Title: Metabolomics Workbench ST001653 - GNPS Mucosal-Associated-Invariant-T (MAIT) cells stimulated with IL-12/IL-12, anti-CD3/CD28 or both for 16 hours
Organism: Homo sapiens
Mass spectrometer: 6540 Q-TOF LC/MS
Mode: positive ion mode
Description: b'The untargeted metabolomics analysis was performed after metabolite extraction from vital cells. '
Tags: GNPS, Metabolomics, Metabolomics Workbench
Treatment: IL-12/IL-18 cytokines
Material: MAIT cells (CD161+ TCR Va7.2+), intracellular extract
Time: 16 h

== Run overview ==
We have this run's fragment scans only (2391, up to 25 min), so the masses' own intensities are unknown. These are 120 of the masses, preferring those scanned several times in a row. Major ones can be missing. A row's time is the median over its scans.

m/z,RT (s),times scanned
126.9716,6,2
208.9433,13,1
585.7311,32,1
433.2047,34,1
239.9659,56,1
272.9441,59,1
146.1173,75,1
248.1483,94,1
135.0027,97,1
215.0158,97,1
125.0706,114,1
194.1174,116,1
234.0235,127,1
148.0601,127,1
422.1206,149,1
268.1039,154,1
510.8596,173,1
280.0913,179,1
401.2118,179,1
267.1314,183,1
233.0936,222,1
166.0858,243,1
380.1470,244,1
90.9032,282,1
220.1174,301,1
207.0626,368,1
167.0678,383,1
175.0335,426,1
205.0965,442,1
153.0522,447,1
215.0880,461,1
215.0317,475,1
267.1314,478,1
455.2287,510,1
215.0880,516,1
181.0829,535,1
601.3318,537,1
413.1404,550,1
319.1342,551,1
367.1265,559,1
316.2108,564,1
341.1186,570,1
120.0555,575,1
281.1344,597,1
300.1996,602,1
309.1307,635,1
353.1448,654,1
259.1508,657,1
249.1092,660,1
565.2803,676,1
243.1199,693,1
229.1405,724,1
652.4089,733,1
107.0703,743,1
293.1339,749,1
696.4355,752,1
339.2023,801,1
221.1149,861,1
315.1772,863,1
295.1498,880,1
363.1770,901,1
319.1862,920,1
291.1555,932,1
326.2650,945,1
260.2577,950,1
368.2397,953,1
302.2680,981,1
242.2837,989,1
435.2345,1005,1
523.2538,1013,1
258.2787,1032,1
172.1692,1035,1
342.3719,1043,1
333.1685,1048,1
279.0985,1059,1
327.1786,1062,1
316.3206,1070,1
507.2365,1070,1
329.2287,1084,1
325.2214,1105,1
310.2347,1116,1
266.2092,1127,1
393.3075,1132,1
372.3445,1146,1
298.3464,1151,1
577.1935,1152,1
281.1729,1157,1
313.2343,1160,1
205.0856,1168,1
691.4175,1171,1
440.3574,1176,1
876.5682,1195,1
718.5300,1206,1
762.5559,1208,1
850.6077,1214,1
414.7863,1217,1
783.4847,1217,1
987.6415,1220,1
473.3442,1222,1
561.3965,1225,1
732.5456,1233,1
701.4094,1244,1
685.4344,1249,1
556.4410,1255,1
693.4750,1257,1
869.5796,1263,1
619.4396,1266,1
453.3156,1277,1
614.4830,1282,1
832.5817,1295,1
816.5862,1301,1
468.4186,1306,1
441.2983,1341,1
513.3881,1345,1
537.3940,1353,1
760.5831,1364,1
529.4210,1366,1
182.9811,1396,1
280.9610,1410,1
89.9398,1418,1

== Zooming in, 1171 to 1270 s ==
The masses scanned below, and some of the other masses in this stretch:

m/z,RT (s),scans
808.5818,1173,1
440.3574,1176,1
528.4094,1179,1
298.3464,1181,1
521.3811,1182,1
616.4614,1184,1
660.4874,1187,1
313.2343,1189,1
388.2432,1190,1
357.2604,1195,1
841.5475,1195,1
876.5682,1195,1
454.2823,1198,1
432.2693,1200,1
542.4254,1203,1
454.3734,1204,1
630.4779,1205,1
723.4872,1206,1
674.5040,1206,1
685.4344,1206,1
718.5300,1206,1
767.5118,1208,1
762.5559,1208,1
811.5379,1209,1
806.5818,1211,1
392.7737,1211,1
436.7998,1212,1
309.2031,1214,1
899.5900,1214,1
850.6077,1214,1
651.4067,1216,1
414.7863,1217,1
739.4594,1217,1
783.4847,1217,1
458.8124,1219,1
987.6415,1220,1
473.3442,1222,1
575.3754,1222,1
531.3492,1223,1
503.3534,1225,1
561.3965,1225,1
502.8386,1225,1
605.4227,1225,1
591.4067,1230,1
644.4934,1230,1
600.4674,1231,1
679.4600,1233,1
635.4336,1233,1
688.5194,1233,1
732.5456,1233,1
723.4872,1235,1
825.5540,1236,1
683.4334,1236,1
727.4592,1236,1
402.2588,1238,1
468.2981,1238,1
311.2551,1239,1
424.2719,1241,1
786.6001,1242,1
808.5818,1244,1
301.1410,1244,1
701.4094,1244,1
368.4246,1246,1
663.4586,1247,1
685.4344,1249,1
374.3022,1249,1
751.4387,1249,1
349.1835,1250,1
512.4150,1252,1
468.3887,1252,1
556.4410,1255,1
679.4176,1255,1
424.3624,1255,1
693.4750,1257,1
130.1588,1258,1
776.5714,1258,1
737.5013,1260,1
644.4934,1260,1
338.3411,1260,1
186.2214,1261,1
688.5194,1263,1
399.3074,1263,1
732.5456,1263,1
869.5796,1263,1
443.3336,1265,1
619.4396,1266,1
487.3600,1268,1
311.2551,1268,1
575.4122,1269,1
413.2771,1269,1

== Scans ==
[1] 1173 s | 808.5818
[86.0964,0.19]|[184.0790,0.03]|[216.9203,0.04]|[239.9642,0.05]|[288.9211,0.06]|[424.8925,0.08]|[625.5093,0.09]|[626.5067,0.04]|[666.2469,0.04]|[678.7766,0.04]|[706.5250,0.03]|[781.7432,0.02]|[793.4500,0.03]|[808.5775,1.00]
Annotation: Tentatively the lipid PC 36:2 (C44H84NO8P, [M+Na]+).

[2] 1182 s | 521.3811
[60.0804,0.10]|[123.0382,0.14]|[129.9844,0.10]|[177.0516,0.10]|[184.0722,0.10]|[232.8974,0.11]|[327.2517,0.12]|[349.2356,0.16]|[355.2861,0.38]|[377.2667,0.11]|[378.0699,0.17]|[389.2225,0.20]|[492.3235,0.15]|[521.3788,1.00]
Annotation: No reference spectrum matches. Formula: undetermined. Fragments with one fitting formula: 60.0804 C3H10N+.

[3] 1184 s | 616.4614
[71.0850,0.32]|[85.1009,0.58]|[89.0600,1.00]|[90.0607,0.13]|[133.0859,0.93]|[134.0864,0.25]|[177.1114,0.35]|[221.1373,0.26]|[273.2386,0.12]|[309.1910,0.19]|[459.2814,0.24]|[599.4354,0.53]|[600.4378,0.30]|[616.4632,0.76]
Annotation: C30H66NO11+; most likely C30H62O11 as [M+NH4]+. No structure assigned. Confidence 0.93. Likely class: Organooxygen compounds.
Fragment ions:
  71.0850: C5H11+
  85.1009: C6H13+
  89.0600: C4H9O2+
  133.0859: C6H13O3+
  177.1114: C8H17O4+
  221.1373: C10H21O5+
  309.1910: C14H29O7+
  459.2814: C20H43O11+ (C10H23N lost)
  599.4354: C30H63O11+ (NH3 lost)
  616.4632: C30H66NO11+ (precursor)
Ranked candidates for C30H62O11 [M+NH4]+:
  CCCCCCCCCCOCCOCCOCCOCCOCCOCCOCCOCCOCCOCCO 0.46
  other 0.54

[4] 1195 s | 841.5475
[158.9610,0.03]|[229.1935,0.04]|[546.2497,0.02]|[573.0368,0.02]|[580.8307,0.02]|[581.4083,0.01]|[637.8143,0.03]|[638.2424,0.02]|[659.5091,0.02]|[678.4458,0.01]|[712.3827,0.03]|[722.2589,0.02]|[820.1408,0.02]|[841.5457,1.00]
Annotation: Tentative composition C40H82NaO16+. Another ion of the same compound would help confirm this.

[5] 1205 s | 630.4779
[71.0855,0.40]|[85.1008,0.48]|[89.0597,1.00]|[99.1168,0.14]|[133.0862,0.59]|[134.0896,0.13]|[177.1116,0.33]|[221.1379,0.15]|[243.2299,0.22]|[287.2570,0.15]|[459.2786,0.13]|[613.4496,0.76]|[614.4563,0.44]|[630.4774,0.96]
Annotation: C31H68NO11+; most likely C31H64O11 as [M+NH4]+. No structure assigned. Confidence 0.93. Likely class: Organooxygen compounds.
Fragment ions:
  71.0855: C5H11+
  85.1008: C6H13+
  89.0597: C4H9O2+
  99.1168: C7H15+
  133.0862: C6H13O3+
  177.1116: C8H17O4+
  221.1379: C10H21O5+
  287.2570: C17H35O3+
  459.2786: C20H43O11+ (C11H25N lost)
  613.4496: C31H65O11+ (NH3 lost)
  630.4774: C31H68NO11+ (precursor)
Ranked candidates for C31H64O11 [M+NH4]+:
  CCCCCCCCCCCOCCOCCOCCOCCOCCOCCOCCOCCOCCOCCO 0.48
  other 0.52

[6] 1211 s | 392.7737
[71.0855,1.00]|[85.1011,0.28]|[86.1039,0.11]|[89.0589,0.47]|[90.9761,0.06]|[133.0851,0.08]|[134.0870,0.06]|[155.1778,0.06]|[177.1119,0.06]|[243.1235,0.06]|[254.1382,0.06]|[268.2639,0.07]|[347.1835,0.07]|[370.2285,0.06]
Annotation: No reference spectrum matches. Formula: undetermined. Fragments with one fitting formula: 89.0589 C4H9O2+, 85.1011 C6H13+, 71.0855 C5H11+.

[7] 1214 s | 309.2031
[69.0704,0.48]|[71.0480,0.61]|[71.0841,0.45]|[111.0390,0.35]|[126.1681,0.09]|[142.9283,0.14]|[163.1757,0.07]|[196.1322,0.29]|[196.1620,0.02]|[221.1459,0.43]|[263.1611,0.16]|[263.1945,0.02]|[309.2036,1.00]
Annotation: Tentative composition C16H30NaO4+.

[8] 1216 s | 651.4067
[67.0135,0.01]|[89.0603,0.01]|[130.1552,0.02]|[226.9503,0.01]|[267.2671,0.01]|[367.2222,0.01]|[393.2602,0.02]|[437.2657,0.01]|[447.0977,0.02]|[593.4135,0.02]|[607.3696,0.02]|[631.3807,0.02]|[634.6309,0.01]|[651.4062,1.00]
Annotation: Tentative composition C31H64KO11+. Another ion of the same compound would help confirm this.

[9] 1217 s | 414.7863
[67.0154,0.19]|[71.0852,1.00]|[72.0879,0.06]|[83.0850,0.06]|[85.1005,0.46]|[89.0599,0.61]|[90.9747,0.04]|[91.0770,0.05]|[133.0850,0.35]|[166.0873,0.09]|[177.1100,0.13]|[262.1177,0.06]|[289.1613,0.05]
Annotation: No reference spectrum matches. Formula: undetermined. Fragments with one fitting formula: 89.0599 C4H9O2+, 85.1005 C6H13+, 83.0850 C6H11+, 71.0852 C5H11+.

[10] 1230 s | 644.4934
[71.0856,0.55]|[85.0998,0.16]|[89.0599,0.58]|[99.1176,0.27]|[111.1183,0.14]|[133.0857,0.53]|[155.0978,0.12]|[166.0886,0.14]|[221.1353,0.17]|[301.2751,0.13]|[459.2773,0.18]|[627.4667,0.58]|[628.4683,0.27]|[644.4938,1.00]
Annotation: Ion formula C32H70NO11+; adduct and structure open. Confidence 0.98. Likely class: Organooxygen compounds.
Fragment ions:
  71.0856: C5H11+
  89.0599: C4H9O2+
  99.1176: C7H15+
  133.0857: C6H13O3+
  301.2751: C21H35N+•
  459.2773: C20H43O11+ (C12H27N lost)
  627.4667: C32H67O11+ (NH3 lost)
  644.4938: C32H70NO11+ (precursor)

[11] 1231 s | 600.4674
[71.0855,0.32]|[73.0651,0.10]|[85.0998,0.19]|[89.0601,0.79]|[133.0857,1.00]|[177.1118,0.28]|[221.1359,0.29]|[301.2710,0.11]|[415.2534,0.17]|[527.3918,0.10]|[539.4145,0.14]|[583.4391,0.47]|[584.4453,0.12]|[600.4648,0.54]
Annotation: [M+NH4]+ of C30H62O10. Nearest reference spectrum Polidocanol, CCCCCCCCCCCCOCCOCCOCCOCCOCCOCCOCCOCCOCCO; the fit is partial, so an isomer is as likely. Chain, branch and double-bond positions are not determined. Compound class: Organic oxygen compounds > Organooxygen compounds.
Fragment ions:
  71.0855: C5H11+
  73.0651: C4H9O+
  89.0601: C4H9O2+
  133.0857: C6H13O3+
  177.1118: C8H17O4+
  415.2534: C18H39O10+ (C12H27N lost)
  583.4391: C30H63O10+ (NH3 lost)
  600.4648: C30H66NO10+ (precursor)

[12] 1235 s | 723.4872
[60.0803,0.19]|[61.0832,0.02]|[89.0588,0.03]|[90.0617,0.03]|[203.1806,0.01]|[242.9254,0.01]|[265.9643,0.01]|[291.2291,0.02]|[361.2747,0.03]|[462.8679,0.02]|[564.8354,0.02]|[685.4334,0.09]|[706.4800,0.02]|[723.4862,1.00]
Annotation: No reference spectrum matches. Formula: undetermined. Fragments with one fitting formula: 89.0588 C4H9O2+, 60.0803 C3H10N+.

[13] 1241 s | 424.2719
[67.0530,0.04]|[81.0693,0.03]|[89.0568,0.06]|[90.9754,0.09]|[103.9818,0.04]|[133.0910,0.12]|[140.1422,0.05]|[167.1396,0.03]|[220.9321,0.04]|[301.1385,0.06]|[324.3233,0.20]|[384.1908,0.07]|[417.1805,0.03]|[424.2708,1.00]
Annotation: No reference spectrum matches. Formula: undetermined. Fragments with one fitting formula: 81.0693 C6H9+.

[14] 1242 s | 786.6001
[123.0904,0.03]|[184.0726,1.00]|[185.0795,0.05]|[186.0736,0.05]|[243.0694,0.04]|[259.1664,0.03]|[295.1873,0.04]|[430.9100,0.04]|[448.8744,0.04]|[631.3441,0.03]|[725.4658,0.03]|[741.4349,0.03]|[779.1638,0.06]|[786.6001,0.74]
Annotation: Level 3: PC 36:2 | C44H84NO8P | [M+H]+.
Fragment ions:
  184.0726: C5H15NO4P+
  185.0795: C9H13O4+
  786.6001: C44H85NO8P+ (precursor)

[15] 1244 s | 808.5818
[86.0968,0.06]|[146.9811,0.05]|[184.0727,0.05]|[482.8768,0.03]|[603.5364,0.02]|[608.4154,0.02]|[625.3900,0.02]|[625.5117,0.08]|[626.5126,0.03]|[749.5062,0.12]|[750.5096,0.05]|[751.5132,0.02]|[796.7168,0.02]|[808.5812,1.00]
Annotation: Likely the lipid PC 36:2 (C44H84NO8P, [M+Na]+). Confidence 0.75.
Fragment ions:
  86.0968: C5H12N+
  146.9811: C2H5NaO4P+
  749.5062: C41H75NaO8P+ (C3H9N lost)
  808.5812: C44H84NNaO8P+ (precursor)

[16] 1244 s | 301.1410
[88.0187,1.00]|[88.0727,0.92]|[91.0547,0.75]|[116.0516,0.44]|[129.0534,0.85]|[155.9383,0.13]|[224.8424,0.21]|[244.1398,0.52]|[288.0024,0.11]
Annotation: Tentative composition C16H22NaO4+. A better scan would help confirm this.

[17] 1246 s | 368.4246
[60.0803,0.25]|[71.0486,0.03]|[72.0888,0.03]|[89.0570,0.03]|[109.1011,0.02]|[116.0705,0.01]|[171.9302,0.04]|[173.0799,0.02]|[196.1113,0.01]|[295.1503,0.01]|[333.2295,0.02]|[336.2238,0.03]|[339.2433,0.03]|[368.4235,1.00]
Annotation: Tentative composition C25H54N+. Confidence 0.72. Likely class: Organonitrogen compounds.
Fragment ions:
  60.0803: C3H10N+
  368.4235: C25H54N+ (precursor)
Ranked candidates for C25H54N [M]+:
  docosyl(trimethyl)azanium, CCCCCCCCCCCCCCCCCCCCCC[N+](C)(C)C 0.17
  docosan-6-yl(trimethyl)azanium, CCCCCCCCCCCCCCCCC(CCCCC)[N+](C)(C)C 0.04
  docosan-5-yl(trimethyl)azanium, CCCCCCCCCCCCCCCCCC(CCCC)[N+](C)(C)C 0.03
  other 0.76

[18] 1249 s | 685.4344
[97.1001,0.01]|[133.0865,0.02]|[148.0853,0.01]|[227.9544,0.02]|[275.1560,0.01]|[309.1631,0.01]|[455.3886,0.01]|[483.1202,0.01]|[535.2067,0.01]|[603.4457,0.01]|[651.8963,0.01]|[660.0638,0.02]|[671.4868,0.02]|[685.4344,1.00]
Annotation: Tentative composition C42H63NaO4P+. Another ion of the same compound would help confirm this.

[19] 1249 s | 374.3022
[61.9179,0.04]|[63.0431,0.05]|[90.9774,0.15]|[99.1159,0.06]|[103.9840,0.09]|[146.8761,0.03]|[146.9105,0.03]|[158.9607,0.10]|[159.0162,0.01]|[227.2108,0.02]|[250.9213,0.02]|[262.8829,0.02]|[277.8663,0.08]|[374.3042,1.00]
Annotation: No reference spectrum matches. Formula: undetermined. Fragments with one fitting formula: 99.1159 C7H15+, 63.0431 C2H7O2+.

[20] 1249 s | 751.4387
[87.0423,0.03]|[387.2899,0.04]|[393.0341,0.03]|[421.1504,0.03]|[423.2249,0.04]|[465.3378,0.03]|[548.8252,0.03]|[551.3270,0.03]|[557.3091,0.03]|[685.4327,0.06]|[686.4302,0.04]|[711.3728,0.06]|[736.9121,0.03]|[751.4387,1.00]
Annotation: Tentative composition C42H64NaO10+. A better scan would help confirm this.

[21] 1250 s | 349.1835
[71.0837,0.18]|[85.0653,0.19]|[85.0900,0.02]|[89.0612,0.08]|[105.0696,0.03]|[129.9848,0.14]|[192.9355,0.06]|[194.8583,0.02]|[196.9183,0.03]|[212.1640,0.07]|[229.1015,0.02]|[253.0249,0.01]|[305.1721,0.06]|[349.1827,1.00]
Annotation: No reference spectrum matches. Formula: undetermined. Fragments with one fitting formula: 105.0696 C8H9+, 85.0653 C5H9O+.

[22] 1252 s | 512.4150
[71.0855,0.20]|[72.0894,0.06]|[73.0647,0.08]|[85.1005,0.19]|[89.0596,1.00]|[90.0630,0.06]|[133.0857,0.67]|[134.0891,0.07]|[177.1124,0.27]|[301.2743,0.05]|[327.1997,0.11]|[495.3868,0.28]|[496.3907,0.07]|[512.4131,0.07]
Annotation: [M+NH4]+ of C26H54O8; a weak lead is Dodecylheptaglycol, CCCCCCCCCCCCOCCOCCOCCOCCOCCOCCOCCO or something close to it. Confidence 0.64. Likely class: Organooxygen compounds.
Fragment ions:
  71.0855: C5H11+
  73.0647: C4H9O+
  85.1005: C6H13+
  89.0596: C4H9O2+
  133.0857: C6H13O3+
  177.1124: C8H17O4+
  327.1997: C14H31O8+ (C12H27N lost)
  495.3868: C26H55O8+ (NH3 lost)
  512.4131: C26H58NO8+ (precursor)

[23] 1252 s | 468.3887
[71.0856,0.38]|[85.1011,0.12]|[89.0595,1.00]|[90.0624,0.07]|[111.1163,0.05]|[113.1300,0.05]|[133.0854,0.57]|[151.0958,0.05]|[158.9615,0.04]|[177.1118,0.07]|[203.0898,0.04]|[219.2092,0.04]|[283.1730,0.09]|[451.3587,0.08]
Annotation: [M+NH4]+ of C24H50O7; a weak lead is Hexaethylene glycol monododecyl ether, CCCCCCCCCCCCOCCOCCOCCOCCOCCOCCO or something close to it. Confidence 0.53. Likely class: Organooxygen compounds.
Fragment ions:
  71.0856: C5H11+
  85.1011: C6H13+
  111.1163: C8H15+
  151.0958: C6H15O4+

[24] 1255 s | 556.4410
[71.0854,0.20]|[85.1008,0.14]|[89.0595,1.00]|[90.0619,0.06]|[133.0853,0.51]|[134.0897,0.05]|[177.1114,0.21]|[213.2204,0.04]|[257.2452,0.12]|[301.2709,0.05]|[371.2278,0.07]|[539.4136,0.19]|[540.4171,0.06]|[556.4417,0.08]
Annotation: [M+NH4]+ of C28H58O9; a weak lead is Octaethylene glycol monododecyl ether, CCCCCCCCCCCCOCCOCCOCCOCCOCCOCCOCCOCCO or something close to it. Confidence 0.56. Likely class: Organooxygen compounds.
Fragment ions:
  71.0854: C5H11+
  85.1008: C6H13+
  89.0595: C4H9O2+
  133.0853: C6H13O3+
  177.1114: C8H17O4+
  213.2204: C14H29O+
  371.2278: C16H35O9+ (C12H27N lost)
  539.4136: C28H59O9+ (NH3 lost)
  556.4417: C28H62NO9+ (precursor)

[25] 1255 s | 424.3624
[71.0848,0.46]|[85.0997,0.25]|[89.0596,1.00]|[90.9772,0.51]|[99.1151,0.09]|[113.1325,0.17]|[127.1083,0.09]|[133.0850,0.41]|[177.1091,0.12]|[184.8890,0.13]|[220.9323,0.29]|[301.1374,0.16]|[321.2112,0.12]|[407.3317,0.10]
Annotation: C22H50NO6+; most likely C22H46O6 as [M+NH4]+. No structure assigned. Confidence 0.84. Likely class: Organooxygen compounds.
Fragment ions:
  71.0848: C5H11+
  113.1325: C8H17+

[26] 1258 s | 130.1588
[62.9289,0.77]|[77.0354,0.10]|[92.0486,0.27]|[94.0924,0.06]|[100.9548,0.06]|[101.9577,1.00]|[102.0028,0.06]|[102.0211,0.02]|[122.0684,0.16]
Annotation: Ion formula C8H20N+; adduct and structure open. Some main peaks are unassigned, so the spectrum may be mixed.

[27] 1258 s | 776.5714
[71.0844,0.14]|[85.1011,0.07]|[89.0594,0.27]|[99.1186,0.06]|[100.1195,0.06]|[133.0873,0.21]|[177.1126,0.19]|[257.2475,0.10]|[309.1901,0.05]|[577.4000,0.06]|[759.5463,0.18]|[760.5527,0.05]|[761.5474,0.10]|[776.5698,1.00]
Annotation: Likely CCCCCCCCCCCCOCCOCCOCCOCCOCCOCCOCCOCCOCCOCCOCCOCCOCCO or a close isomer (C38H78O14, [M+NH4]+). Confidence 0.71.
Fragment ions:
  71.0844: C5H11+
  85.1011: C6H13+
  89.0594: C4H9O2+
  177.1126: C8H17O4+
  257.2475: C16H33O2+
  309.1901: C14H29O7+
  759.5463: C38H79O14+ (NH3 lost)
  776.5698: C38H82NO14+ (precursor)

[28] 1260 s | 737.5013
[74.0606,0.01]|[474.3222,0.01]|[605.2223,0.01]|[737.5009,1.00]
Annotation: Tentative composition C36H74NaO13+. A better scan would help confirm this.

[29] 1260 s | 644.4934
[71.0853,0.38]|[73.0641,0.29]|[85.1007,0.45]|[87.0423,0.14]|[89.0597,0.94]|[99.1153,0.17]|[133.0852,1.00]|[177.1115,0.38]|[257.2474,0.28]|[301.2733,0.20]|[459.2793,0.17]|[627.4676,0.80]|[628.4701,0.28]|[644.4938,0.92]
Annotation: C32H70NO11+; most likely C32H66O11 as [M+NH4]+. No structure assigned. Confidence 0.94. Likely class: Organooxygen compounds.
Fragment ions:
  71.0853: C5H11+
  73.0641: C4H9O+
  85.1007: C6H13+
  89.0597: C4H9O2+
  133.0852: C6H13O3+
  177.1115: C8H17O4+
  257.2474: C16H33O2+
  301.2733: C18H37O3+
  459.2793: C20H43O11+ (C12H27N lost)
  627.4676: C32H67O11+ (NH3 lost)
  644.4938: C32H70NO11+ (precursor)
Ranked candidates for C32H66O11 [M+NH4]+:
  CCCCCCCCCCCCOCCOCCOCCOCCOCCOCCOCCOCCOCCOCCO 0.51
  other 0.49

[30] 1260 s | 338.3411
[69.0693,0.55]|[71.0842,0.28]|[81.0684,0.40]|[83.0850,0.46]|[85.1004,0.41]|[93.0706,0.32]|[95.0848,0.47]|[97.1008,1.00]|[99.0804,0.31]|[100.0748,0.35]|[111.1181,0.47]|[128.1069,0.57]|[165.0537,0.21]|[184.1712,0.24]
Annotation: Ion formula C22H44NO+; adduct and structure open. Confidence 1.00.
Fragment ions:
  69.0693: C5H9+
  83.0850: C6H11+
  85.1004: C6H13+
  93.0706: C7H9+
  95.0848: C7H11+
  97.1008: C7H13+
  99.0804: C6H11O+
  100.0748: C5H10NO+
  128.1069: C7H14NO+

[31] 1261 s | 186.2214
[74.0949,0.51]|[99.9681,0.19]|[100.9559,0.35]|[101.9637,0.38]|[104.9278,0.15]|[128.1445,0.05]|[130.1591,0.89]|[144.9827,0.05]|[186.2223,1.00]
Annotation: Ion formula C12H28N+; adduct and structure open. A better scan would help confirm this.

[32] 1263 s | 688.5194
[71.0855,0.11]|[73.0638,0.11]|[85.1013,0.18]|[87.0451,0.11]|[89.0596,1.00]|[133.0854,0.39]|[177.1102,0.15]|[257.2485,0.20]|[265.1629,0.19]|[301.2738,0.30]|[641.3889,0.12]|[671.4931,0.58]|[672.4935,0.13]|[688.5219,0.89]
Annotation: C34H74NO12+; most likely C34H70O12 as [M+NH4]+. No structure assigned. Confidence 0.84. Likely class: Organooxygen compounds.
Fragment ions:
  71.0855: C5H11+
  73.0638: C4H9O+
  85.1013: C6H13+
  89.0596: C4H9O2+
  133.0854: C6H13O3+
  257.2485: C16H33O2+
  265.1629: C12H25O6+
  301.2738: C18H37O3+
  671.4931: C34H71O12+ (NH3 lost)
  688.5219: C34H74NO12+ (precursor)
Ranked candidates for C34H70O12 [M+NH4]+:
  CCCCCCCCCCCCOCCOCCOCCOCCOCCOCCOCCOCCOCCOCCOCCO 0.48
  other 0.52

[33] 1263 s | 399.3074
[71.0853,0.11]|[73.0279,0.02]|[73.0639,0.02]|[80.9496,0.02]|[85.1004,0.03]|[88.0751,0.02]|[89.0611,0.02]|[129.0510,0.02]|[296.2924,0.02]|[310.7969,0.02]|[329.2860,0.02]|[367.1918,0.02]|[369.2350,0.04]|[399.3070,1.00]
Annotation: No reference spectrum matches. Formula: undetermined. Fragments with one fitting formula: 88.0751 C4H10NO+, 85.1004 C6H13+, 73.0279 C3H5O2+, 71.0853 C5H11+.

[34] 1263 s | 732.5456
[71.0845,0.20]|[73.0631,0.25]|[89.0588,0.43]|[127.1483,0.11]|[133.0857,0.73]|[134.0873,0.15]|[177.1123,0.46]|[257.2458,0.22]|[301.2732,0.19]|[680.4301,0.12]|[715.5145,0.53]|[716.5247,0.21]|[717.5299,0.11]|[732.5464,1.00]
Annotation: C36H78NO13+; most likely C36H74O13 as [M+NH4]+. No structure assigned. Confidence 0.88.
Fragment ions:
  71.0845: C5H11+
  89.0588: C4H9O2+
  127.1483: C9H19+
  133.0857: C6H13O3+
  177.1123: C8H17O4+
  257.2458: C16H33O2+
  301.2732: C18H37O3+
  732.5464: C36H78NO13+ (precursor)
Ranked candidates for C36H74O13 [M+NH4]+:
  CCCCCCCCCCCCOCCOCCOCCOCCOCCOCCOCCOCCOCCOCCOCCOCCO 0.44
  CCCCCCCOCCOCCOCCOCCOCCOCCOCCOCCOCCOCCOCCOCCOCCCCC 0.04
  CCCCCCOCCOCCOCCOCCOCCOCCOCCOCCOCCOCCOCCOCCOCCCCCC 0.04
  other 0.48

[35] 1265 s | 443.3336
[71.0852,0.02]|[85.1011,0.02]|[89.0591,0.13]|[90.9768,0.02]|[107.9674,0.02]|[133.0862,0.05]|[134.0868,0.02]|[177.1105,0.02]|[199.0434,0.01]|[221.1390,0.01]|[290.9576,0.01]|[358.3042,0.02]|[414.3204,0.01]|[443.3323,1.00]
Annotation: Tentative composition C23H48NaO6+. Confidence 0.53.
Fragment ions:
  71.0852: C5H11+
  85.1011: C6H13+
  443.3323: C23H48NaO6+ (precursor)
Ranked candidates for C23H48O6 [M+Na]+:
  2-[2-[2-[2-(2-tridecoxyethoxy)ethoxy]ethoxy]ethoxy]ethanol, CCCCCCCCCCCCCOCCOCCOCCOCCOCCO 0.17
  other 0.83

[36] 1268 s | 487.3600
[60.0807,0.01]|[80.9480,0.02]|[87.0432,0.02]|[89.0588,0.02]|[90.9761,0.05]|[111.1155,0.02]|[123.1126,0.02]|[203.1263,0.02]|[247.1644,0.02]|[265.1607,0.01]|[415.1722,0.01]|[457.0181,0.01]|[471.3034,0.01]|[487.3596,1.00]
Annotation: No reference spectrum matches. Formula: undetermined. Fragments with one fitting formula: 89.0588 C4H9O2+, 87.0432 C4H7O2+, 60.0807 C3H10N+.

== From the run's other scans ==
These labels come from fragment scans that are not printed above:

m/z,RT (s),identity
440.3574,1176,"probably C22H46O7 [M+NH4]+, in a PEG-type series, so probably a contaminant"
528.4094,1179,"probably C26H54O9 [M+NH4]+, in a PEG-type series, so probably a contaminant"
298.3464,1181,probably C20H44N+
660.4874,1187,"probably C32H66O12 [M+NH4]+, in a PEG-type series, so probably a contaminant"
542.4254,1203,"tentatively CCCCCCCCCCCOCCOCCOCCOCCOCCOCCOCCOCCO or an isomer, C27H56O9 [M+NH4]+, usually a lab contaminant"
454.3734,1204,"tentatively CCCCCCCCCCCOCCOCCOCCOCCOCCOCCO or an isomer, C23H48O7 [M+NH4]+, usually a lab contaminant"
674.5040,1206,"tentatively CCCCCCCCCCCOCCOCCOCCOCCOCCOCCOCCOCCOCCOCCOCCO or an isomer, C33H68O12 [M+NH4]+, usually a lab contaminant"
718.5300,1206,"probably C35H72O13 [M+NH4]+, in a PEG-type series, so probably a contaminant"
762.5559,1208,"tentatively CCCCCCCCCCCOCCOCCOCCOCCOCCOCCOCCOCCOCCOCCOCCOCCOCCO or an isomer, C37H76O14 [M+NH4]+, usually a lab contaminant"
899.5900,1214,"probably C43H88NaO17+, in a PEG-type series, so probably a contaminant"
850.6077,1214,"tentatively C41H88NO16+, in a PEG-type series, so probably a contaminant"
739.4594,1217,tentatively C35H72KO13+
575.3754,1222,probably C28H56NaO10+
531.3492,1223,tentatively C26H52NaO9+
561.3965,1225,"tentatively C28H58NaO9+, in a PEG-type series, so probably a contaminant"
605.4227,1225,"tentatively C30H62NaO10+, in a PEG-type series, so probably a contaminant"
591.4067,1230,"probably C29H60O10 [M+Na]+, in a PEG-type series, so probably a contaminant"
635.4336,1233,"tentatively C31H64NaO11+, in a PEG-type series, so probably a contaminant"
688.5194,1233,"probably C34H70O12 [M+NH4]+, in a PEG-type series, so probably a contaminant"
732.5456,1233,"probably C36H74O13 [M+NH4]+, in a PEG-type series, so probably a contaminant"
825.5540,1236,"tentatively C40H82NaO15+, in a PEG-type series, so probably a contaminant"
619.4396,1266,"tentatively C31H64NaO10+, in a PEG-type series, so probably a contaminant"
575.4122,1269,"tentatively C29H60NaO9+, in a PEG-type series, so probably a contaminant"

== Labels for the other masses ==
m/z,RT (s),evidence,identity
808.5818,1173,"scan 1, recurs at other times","tentatively PC 36:2, C44H84NO8P [M+Na]+ (perhaps background, or a peak's tail)"
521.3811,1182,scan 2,unlabelled
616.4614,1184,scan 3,"probably C30H62O11 [M+NH4]+, in a PEG-type series, so probably a contaminant"
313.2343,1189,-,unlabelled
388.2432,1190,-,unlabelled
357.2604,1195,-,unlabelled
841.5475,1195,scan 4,tentatively C40H82NaO16+
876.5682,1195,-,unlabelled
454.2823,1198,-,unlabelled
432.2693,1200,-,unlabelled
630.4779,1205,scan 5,"probably C31H64O11 [M+NH4]+, in a PEG-type series, so probably a contaminant"
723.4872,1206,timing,"probably [M+Na]+ of the molecule that gives 718.5300 (C35H72O13), in a PEG-type series, so probably a contaminant"
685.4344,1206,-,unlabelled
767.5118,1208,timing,"probably [M+Na]+ of the molecule that gives 762.5559 (C37H76O14), usually a lab contaminant"
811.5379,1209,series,"probably an ethoxylated polymer, one of a series with steps of C2H4O"
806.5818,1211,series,"probably an ethoxylated polymer, one of a series with steps of C2H4O"
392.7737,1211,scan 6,unlabelled
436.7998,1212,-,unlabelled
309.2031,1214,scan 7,tentatively C16H30NaO4+
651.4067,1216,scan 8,tentatively C31H64KO11+
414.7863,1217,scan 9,unlabelled
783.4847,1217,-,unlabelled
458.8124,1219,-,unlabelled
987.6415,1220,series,"probably an ethoxylated polymer, one of a series with steps of C2H4O"
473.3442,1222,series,"probably an ethoxylated polymer, one of a series with steps of C2H4O"
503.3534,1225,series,"probably an ethoxylated polymer, one of a series with steps of C2H4O"
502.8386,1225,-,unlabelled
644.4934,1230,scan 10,"C32H70NO11+, in a PEG-type series, so probably a contaminant"
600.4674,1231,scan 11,"tentatively Polidocanol or an isomer, C30H62O10 [M+NH4]+, usually a lab contaminant"
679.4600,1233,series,"probably an ethoxylated polymer, one of a series with steps of C2H4O"
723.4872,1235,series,"probably an ethoxylated polymer, one of a series with steps of C2H4O"
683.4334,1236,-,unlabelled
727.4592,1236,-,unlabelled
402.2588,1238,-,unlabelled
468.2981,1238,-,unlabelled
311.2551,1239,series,"probably an ethoxylated polymer, one of a series with steps of C2H4O"
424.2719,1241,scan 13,unlabelled
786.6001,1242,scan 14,"PC 36:2, C44H84NO8P [M+H]+"
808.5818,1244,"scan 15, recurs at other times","likely PC 36:2, C44H84NO8P [M+Na]+ (perhaps background, or a peak's tail)"
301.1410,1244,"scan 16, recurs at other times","tentatively C16H22NaO4+ (perhaps background, or a peak's tail)"
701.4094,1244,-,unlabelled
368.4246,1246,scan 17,tentatively C25H54N+
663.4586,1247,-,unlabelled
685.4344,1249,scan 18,tentatively C42H63NaO4P+
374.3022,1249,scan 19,unlabelled
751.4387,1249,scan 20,tentatively C42H64NaO10+
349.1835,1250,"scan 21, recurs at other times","unlabelled (perhaps background, or a peak's tail)"
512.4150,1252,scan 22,"tentatively Dodecylheptaglycol or an isomer, C26H54O8 [M+NH4]+, usually a lab contaminant"
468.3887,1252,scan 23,"tentatively Hexaethylene glycol monododecyl ether or an isomer, C24H50O7 [M+NH4]+, usually a lab contaminant"
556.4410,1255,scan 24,"tentatively Octaethylene glycol monododecyl ether or an isomer, C28H58O9 [M+NH4]+, usually a lab contaminant"
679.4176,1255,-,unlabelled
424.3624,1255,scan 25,"probably C22H46O6 [M+NH4]+, in a PEG-type series, so probably a contaminant"
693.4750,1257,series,"probably an ethoxylated polymer, one of a series with steps of C2H4O"
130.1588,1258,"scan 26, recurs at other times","probably C8H20N+ (the spectrum may be mixed) (perhaps background, or a peak's tail)"
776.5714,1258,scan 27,"likely CCCCCCCCCCCCOCCOCCOCCOCCOCCOCCOCCOCCOCCOCCOCCOCCOCCO or an isomer, C38H78O14 [M+NH4]+, usually a lab contaminant"
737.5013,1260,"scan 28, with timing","probably [M+Na]+ of the molecule that gives 732.5456 (C36H74O13), in a PEG-type series, so probably a contaminant"
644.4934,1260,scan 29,"probably C32H66O11 [M+NH4]+, in a PEG-type series, so probably a contaminant"
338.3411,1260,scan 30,C22H44NO+
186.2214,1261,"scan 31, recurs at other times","probably C12H28N+ (perhaps background, or a peak's tail)"
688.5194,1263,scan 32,"probably C34H70O12 [M+NH4]+, in a PEG-type series, so probably a contaminant"
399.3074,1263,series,"probably an ethoxylated polymer, one of a series with steps of C2H4O"
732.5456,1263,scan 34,"probably C36H74O13 [M+NH4]+, in a PEG-type series, so probably a contaminant"
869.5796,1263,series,"probably an ethoxylated polymer, one of a series with steps of C2H4O"
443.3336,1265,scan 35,"tentatively C23H48NaO6+, in a PEG-type series, so probably a contaminant"
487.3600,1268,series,"probably an ethoxylated polymer, one of a series with steps of C2H4O"
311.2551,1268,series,"probably an ethoxylated polymer, one of a series with steps of C2H4O"
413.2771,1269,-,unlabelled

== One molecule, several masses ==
- At 1206 s, 2 masses probably come from one molecule, C35H72O13, in a PEG-type series, so probably a contaminant: 718.5300 [M+NH4]+ and 723.4872 [M+Na]+.
- At 1208 s, 2 masses probably come from one molecule, tentatively CCCCCCCCCCCOCCOCCOCCOCCOCCOCCOCCOCCOCCOCCOCCOCCOCCO or an isomer (C37H76O14), usually a lab contaminant: 762.5559 [M+NH4]+ and 767.5118 [M+Na]+.
- At 1263 s, 2 masses probably come from one molecule, C36H74O13, in a PEG-type series, so probably a contaminant: 732.5456 [M+NH4]+ and 737.5013 [M+Na]+.